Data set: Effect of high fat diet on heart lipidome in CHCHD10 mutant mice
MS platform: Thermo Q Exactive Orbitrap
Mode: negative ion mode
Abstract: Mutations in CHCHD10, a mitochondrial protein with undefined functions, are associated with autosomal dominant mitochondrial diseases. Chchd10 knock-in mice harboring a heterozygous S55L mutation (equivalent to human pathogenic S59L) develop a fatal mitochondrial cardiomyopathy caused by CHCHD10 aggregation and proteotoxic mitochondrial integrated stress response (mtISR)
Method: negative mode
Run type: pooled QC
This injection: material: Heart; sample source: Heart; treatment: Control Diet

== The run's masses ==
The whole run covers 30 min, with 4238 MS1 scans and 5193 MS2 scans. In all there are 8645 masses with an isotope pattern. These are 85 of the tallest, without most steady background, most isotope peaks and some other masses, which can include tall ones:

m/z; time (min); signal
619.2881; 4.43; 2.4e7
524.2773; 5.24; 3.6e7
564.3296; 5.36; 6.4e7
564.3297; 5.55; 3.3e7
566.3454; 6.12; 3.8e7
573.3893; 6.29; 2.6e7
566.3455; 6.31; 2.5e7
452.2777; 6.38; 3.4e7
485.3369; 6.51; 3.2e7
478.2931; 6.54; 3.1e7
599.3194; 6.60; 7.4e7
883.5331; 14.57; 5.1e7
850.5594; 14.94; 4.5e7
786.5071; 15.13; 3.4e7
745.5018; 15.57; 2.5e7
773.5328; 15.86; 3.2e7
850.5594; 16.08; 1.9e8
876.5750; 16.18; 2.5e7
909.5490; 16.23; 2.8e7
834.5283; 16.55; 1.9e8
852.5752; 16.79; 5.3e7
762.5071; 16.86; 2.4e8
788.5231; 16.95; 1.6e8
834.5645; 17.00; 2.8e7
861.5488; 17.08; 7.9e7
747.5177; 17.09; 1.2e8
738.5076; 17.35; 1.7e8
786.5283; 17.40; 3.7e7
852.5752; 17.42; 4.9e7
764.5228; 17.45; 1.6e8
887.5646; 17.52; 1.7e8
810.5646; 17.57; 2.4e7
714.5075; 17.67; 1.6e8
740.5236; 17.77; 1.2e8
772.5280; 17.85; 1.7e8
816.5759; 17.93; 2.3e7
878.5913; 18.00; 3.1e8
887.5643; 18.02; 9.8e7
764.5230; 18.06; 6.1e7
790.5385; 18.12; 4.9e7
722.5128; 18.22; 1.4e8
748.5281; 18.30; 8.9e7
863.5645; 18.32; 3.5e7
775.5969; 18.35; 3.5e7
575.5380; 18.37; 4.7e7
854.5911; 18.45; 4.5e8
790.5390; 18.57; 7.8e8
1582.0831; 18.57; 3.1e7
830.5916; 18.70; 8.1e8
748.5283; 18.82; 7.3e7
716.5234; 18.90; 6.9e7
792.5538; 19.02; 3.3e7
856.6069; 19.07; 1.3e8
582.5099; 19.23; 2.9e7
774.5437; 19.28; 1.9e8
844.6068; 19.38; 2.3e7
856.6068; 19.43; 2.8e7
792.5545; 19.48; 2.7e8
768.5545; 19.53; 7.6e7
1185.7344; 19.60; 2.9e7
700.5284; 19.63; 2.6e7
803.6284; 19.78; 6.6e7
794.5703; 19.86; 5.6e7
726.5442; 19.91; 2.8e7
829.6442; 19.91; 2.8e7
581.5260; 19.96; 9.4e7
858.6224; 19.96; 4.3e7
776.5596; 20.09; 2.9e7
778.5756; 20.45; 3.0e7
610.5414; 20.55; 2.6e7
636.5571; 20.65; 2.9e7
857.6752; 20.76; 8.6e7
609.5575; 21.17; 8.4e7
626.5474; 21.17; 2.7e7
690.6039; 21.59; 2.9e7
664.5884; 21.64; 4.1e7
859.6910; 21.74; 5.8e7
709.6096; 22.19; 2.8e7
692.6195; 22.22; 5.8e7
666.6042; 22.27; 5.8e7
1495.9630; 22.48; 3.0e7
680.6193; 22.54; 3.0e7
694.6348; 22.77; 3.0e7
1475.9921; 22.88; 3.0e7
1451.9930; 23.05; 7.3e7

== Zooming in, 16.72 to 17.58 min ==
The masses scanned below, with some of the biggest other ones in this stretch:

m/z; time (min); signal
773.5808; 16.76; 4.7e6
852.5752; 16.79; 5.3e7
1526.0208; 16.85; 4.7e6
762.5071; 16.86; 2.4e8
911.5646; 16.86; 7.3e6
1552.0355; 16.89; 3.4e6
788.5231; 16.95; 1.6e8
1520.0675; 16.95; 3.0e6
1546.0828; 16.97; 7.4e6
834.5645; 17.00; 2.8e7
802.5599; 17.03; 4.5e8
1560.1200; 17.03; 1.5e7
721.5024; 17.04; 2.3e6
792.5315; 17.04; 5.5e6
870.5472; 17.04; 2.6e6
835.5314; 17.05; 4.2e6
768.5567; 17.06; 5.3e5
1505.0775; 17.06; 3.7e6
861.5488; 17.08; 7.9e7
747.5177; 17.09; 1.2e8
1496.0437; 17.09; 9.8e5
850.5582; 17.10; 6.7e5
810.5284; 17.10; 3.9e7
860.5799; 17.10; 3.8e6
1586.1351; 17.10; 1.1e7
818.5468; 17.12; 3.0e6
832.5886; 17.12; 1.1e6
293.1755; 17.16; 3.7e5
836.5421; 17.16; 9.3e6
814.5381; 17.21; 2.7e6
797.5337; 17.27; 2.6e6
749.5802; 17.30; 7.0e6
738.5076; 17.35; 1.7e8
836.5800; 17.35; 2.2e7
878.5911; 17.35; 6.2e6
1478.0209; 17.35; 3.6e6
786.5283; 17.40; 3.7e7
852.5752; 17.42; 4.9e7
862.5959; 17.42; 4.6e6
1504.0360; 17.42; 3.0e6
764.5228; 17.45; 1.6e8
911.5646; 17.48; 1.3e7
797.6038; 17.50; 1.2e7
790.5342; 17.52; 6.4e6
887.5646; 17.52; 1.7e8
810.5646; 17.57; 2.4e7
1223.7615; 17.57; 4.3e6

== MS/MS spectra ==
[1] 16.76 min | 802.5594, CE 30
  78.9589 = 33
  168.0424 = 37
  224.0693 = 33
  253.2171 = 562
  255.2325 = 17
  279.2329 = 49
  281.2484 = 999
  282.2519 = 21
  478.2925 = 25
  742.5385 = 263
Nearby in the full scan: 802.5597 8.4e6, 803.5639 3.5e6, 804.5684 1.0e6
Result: Peaks explained: 742.5385 C41H77NO8P-, 281.2484 C18H33O2-, 253.2171 C16H29O2-. Lipid: PC 16:1_18:1 (C42H80NO8P, [M+HCOO]-). Double-bond positions are not determined.

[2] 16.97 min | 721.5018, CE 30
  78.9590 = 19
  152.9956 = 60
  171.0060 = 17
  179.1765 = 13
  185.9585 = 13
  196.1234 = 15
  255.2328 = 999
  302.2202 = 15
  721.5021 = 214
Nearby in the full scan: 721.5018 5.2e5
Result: Level 3: PG 16:0_16:0 | C38H75O10P | [M-H]-. Branching and the place of the chain on the backbone are not determined.

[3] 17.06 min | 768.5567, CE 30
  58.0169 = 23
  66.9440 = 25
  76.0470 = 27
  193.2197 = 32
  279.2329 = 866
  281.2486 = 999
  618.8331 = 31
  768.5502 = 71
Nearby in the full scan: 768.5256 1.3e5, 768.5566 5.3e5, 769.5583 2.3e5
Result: C43H79NO8P-; most likely C43H80NO8P as [M-H]-. No structure assigned. A better scan would help confirm this.
Chance of each structure for C43H80NO8P [M-H]-:
  0.13 PE-NMe2(18:2(9Z,12Z)/18:1(9Z)), CCCCCC=CCC=CCCCCCCCC(=O)OCC(COP(=O)(O)OCCN(C)C)OC(=O)CCCCCCCC=CCCCCCCCC
  0.03 PE-NMe2(18:1(9Z)/18:2(9Z,12Z)), CCCCCC=CCC=CCCCCCCCC(=O)OC(COC(=O)CCCCCCCC=CCCCCCCCC)COP(=O)(O)OCCN(C)C
  0.84 other

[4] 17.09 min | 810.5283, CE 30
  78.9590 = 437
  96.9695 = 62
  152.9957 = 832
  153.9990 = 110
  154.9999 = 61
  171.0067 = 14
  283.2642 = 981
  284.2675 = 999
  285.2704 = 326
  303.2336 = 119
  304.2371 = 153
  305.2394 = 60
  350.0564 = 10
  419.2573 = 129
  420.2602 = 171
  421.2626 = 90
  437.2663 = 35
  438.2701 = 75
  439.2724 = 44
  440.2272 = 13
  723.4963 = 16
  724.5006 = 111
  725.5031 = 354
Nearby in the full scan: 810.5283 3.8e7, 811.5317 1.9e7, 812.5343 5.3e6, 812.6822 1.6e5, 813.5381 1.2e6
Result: Composition C44H77NO10P-; not identified further.

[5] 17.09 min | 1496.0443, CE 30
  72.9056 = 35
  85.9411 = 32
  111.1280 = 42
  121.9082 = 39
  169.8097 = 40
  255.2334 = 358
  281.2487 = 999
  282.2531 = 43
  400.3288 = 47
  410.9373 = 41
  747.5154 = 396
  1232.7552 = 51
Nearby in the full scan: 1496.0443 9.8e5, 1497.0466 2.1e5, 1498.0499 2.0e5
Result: Best ion formula, uncertain: C80H153O20P2-.

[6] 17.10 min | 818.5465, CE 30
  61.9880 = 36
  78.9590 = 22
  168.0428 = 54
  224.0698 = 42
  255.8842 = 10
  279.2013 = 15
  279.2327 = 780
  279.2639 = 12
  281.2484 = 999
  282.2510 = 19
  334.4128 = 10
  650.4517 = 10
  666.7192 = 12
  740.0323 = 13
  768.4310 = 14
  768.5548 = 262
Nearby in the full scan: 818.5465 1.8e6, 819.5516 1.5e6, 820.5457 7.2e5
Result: Assigned ions: 281.2484 C18H33O2-, 279.2327 C18H31O2-. Best ion formula, uncertain: C44H82ClNO8P-.

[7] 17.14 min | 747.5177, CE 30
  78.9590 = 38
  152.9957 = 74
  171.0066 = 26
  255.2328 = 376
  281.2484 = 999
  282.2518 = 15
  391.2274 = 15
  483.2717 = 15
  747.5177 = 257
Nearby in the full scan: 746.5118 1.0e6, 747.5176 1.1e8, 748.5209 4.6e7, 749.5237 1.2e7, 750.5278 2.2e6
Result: Fragments: 281.2484 C18H33O2-, 255.2328 C16H31O2-. PG 16:0_18:1, C40H77O10P, [M-H]-; phosphatidylglycerol (or its isomer BMP) by its class-specific fragments.

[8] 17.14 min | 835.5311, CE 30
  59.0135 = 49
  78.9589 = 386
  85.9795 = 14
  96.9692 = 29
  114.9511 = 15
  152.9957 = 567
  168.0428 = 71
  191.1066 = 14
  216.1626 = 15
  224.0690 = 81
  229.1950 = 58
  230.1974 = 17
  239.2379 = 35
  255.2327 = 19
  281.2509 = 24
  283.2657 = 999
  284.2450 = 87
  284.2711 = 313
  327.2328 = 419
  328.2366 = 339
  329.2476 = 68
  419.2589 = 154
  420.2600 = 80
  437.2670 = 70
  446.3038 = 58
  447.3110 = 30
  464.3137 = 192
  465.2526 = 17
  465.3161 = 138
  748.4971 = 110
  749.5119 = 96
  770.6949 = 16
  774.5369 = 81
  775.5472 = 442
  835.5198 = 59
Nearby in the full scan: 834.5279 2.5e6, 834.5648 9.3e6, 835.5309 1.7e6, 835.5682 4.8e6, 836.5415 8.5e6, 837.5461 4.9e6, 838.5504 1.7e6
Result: Composition C46H77NO10P-; not identified further. What was isolated is the M+1 isotope of that ion. The spectrum may be mixed.

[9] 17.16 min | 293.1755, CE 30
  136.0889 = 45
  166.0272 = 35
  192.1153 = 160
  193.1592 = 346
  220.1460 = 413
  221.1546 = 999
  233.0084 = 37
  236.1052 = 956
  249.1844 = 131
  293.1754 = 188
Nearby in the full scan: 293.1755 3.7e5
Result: Peaks explained: 221.1546 C14H21O2-, 193.1592 C13H21O-. [M-H]- of C17H26O4; probably CC(C)(C)C1=CC(O)(CCC(=O)O)C=C(C(C)(C)C)C1=O or a near isomer.
Chance of each structure for C17H26O4 [M-H]-:
  0.44 CC(C)(C)C1=CC(O)(CCC(=O)O)C=C(C(C)(C)C)C1=O
  0.56 other

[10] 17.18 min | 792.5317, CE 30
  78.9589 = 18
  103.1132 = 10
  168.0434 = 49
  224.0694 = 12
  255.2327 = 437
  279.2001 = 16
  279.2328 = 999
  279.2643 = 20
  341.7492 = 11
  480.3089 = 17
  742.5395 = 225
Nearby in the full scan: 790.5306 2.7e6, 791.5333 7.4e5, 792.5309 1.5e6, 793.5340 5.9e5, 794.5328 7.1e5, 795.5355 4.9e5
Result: This mass peaks at the same time as that of scan 1, and together they fit one molecule, C42H80NO8P, as [M+HCOO]- there and [M+Cl]- here. A weak lead: PC 34:2, C42H80NO8P, [M+Cl]-.

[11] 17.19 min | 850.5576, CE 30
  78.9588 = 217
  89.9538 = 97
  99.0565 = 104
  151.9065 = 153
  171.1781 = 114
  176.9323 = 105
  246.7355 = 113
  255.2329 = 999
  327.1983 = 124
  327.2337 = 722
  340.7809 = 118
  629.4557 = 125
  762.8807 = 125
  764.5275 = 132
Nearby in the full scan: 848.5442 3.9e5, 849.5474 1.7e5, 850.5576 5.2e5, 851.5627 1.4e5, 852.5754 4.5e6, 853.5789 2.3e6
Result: Likely the lipid PC 38:6 (C46H80NO8P, [M+HCOO]-). A better scan would help confirm this.

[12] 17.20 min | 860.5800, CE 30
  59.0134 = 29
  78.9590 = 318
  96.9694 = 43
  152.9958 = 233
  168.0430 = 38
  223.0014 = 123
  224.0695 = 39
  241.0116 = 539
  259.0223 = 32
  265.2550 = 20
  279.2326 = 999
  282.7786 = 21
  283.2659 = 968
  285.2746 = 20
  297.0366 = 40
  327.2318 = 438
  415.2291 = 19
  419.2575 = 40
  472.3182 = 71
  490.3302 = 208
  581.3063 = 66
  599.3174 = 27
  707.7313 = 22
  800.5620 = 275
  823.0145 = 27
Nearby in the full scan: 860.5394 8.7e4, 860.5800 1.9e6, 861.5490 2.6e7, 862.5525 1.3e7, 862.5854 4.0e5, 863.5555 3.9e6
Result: Best ion formula, uncertain: C49H83NO9P-. This ion alone may not settle the call.

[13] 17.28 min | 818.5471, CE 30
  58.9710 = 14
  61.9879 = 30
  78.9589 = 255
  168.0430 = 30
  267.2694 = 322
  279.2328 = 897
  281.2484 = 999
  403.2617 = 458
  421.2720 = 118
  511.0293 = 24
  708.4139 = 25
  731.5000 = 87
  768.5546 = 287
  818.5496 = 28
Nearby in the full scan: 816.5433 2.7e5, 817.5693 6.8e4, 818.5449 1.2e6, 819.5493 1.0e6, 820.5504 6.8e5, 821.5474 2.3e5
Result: Best ion formula, uncertain: C44H82ClNO8P-.

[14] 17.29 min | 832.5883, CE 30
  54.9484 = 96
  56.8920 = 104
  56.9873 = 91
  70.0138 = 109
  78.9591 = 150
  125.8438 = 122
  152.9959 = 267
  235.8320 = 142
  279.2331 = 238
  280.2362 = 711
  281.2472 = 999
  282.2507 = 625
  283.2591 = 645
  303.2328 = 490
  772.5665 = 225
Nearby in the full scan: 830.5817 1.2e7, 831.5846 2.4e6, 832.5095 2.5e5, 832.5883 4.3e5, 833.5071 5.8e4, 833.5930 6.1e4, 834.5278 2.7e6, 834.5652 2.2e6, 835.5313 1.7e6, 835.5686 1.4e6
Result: Neutral losses: C2H4O2 to 772.5665. Best ion formula, uncertain: C48H83NO8P-. This ion alone may not settle the call.

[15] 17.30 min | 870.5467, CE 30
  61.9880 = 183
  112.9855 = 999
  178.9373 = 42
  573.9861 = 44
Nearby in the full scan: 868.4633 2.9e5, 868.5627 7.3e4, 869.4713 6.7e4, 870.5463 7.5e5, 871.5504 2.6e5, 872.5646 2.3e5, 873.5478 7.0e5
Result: This mass peaks at the same time as that of scan 1, and together they fit one molecule, C42H80NO8P, as [M+HCOO]- there and [M+HCOO+HCOONa]- here. Going by this scan only: Best ion formula, uncertain: C46H81NO12P-. This ion alone may not settle the call. Some main peaks are unassigned, so the spectrum may be mixed.

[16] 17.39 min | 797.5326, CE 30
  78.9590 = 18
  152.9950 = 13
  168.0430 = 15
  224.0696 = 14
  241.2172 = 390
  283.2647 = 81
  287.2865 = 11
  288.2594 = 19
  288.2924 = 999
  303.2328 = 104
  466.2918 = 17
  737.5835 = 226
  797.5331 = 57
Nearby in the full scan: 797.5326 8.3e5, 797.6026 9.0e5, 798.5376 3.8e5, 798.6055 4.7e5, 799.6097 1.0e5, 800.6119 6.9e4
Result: Best ion formula, uncertain: C44H78O10P-. The spectrum may be mixed.

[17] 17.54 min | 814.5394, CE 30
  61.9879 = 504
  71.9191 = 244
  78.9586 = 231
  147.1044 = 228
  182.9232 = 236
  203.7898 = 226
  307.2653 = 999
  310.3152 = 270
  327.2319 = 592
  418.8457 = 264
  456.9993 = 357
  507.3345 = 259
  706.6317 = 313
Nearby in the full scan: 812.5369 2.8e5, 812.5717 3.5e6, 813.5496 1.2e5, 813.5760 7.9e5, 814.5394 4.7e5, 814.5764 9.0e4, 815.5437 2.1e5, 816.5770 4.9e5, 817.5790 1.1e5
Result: Best ion formula, uncertain: C47H77NO8P-.

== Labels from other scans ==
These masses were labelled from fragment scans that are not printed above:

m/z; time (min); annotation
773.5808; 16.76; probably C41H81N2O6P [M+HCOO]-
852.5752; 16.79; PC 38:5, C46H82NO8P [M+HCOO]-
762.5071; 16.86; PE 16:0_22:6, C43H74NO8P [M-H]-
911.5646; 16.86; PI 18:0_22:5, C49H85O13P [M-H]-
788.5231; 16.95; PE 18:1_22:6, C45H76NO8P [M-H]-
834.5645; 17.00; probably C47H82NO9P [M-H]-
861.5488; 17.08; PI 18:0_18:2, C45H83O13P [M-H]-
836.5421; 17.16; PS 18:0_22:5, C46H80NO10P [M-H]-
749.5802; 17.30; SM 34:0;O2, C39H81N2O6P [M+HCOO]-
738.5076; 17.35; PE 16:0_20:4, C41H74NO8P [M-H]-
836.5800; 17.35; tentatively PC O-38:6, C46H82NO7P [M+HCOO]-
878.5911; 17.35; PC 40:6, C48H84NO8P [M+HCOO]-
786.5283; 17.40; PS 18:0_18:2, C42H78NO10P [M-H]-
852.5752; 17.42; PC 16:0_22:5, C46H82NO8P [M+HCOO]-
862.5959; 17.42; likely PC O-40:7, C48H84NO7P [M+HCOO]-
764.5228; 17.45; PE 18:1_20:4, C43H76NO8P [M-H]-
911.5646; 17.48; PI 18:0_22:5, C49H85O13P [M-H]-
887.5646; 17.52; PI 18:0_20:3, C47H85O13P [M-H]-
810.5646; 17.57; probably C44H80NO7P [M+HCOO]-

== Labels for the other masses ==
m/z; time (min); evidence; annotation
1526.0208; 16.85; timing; probably [2M-H]- of the molecule that gives 762.5071 (PE 16:0_22:6)
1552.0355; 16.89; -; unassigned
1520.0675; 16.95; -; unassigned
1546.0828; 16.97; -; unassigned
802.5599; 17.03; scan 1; PC 16:1_18:1, C42H80NO8P [M+HCOO]-
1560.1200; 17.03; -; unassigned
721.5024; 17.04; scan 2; PG 16:0_16:0 or its isomer BMP, C38H75O10P [M-H]-
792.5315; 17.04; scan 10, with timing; probably [M+Cl]- of the molecule that gives 802.5599 (PC 16:1_18:1)
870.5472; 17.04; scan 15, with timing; tentatively C46H81NO12P- (the spectrum may be mixed), though it may just be [M+HCOO+HCOONa]- of the molecule that gives 802.5599 (PC 16:1_18:1)
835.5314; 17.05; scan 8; perhaps an isotope peak of C46H77NO10P-
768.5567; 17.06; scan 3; probably C43H80NO8P [M-H]-
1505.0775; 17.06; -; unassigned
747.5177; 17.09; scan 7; PG 16:0_18:1 or its isomer BMP, C40H77O10P [M-H]-
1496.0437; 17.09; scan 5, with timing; probably [2M-H]- of the molecule that gives 747.5177 (PG 16:0_18:1 or its isomer BMP)
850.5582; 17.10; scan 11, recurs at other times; likely PC 38:6, C46H80NO8P [M+HCOO]- (perhaps background, or a peak's tail)
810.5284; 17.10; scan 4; C44H77NO10P-
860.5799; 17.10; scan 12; tentatively C49H83NO9P-
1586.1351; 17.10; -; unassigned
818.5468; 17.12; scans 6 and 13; tentatively C44H82ClNO8P-
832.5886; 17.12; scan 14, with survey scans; probably an isotope peak of 828.5755, and not the ion that its scan alone suggests
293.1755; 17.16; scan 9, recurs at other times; likely CC(C)(C)C1=CC(O)(CCC(=O)O)C=C(C(C)(C)C)C1=O or an isomer, C17H26O4 [M-H]-, usually a lab contaminant (perhaps background, or a peak's tail)
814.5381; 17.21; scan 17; tentatively C47H77NO8P-
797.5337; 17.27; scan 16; tentatively C44H78O10P- (the spectrum may be mixed)
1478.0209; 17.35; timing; probably [2M-H]- of the molecule that gives 738.5076 (PE 16:0_20:4)
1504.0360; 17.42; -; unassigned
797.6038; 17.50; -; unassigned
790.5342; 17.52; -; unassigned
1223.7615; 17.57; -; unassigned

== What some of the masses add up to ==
- At 16.86 min, 2 masses probably come from one molecule, PE 16:0_22:6 (C43H74NO8P): 762.5071 [M-H]- and 1526.0208 [2M-H]-.
- At 17.03 min, 2 masses probably come from one molecule, PC 16:1_18:1 (C42H80NO8P): 802.5599 [M+HCOO]- and 792.5315 [M+Cl]-.
- At 17.09 min, 2 masses probably come from one molecule, PG 16:0_18:1 or its isomer BMP (C40H77O10P): 747.5177 [M-H]- and 1496.0437 [2M-H]-.
- At 17.35 min, 2 masses probably come from one molecule, PE 16:0_20:4 (C41H74NO8P): 738.5076 [M-H]- and 1478.0209 [2M-H]-.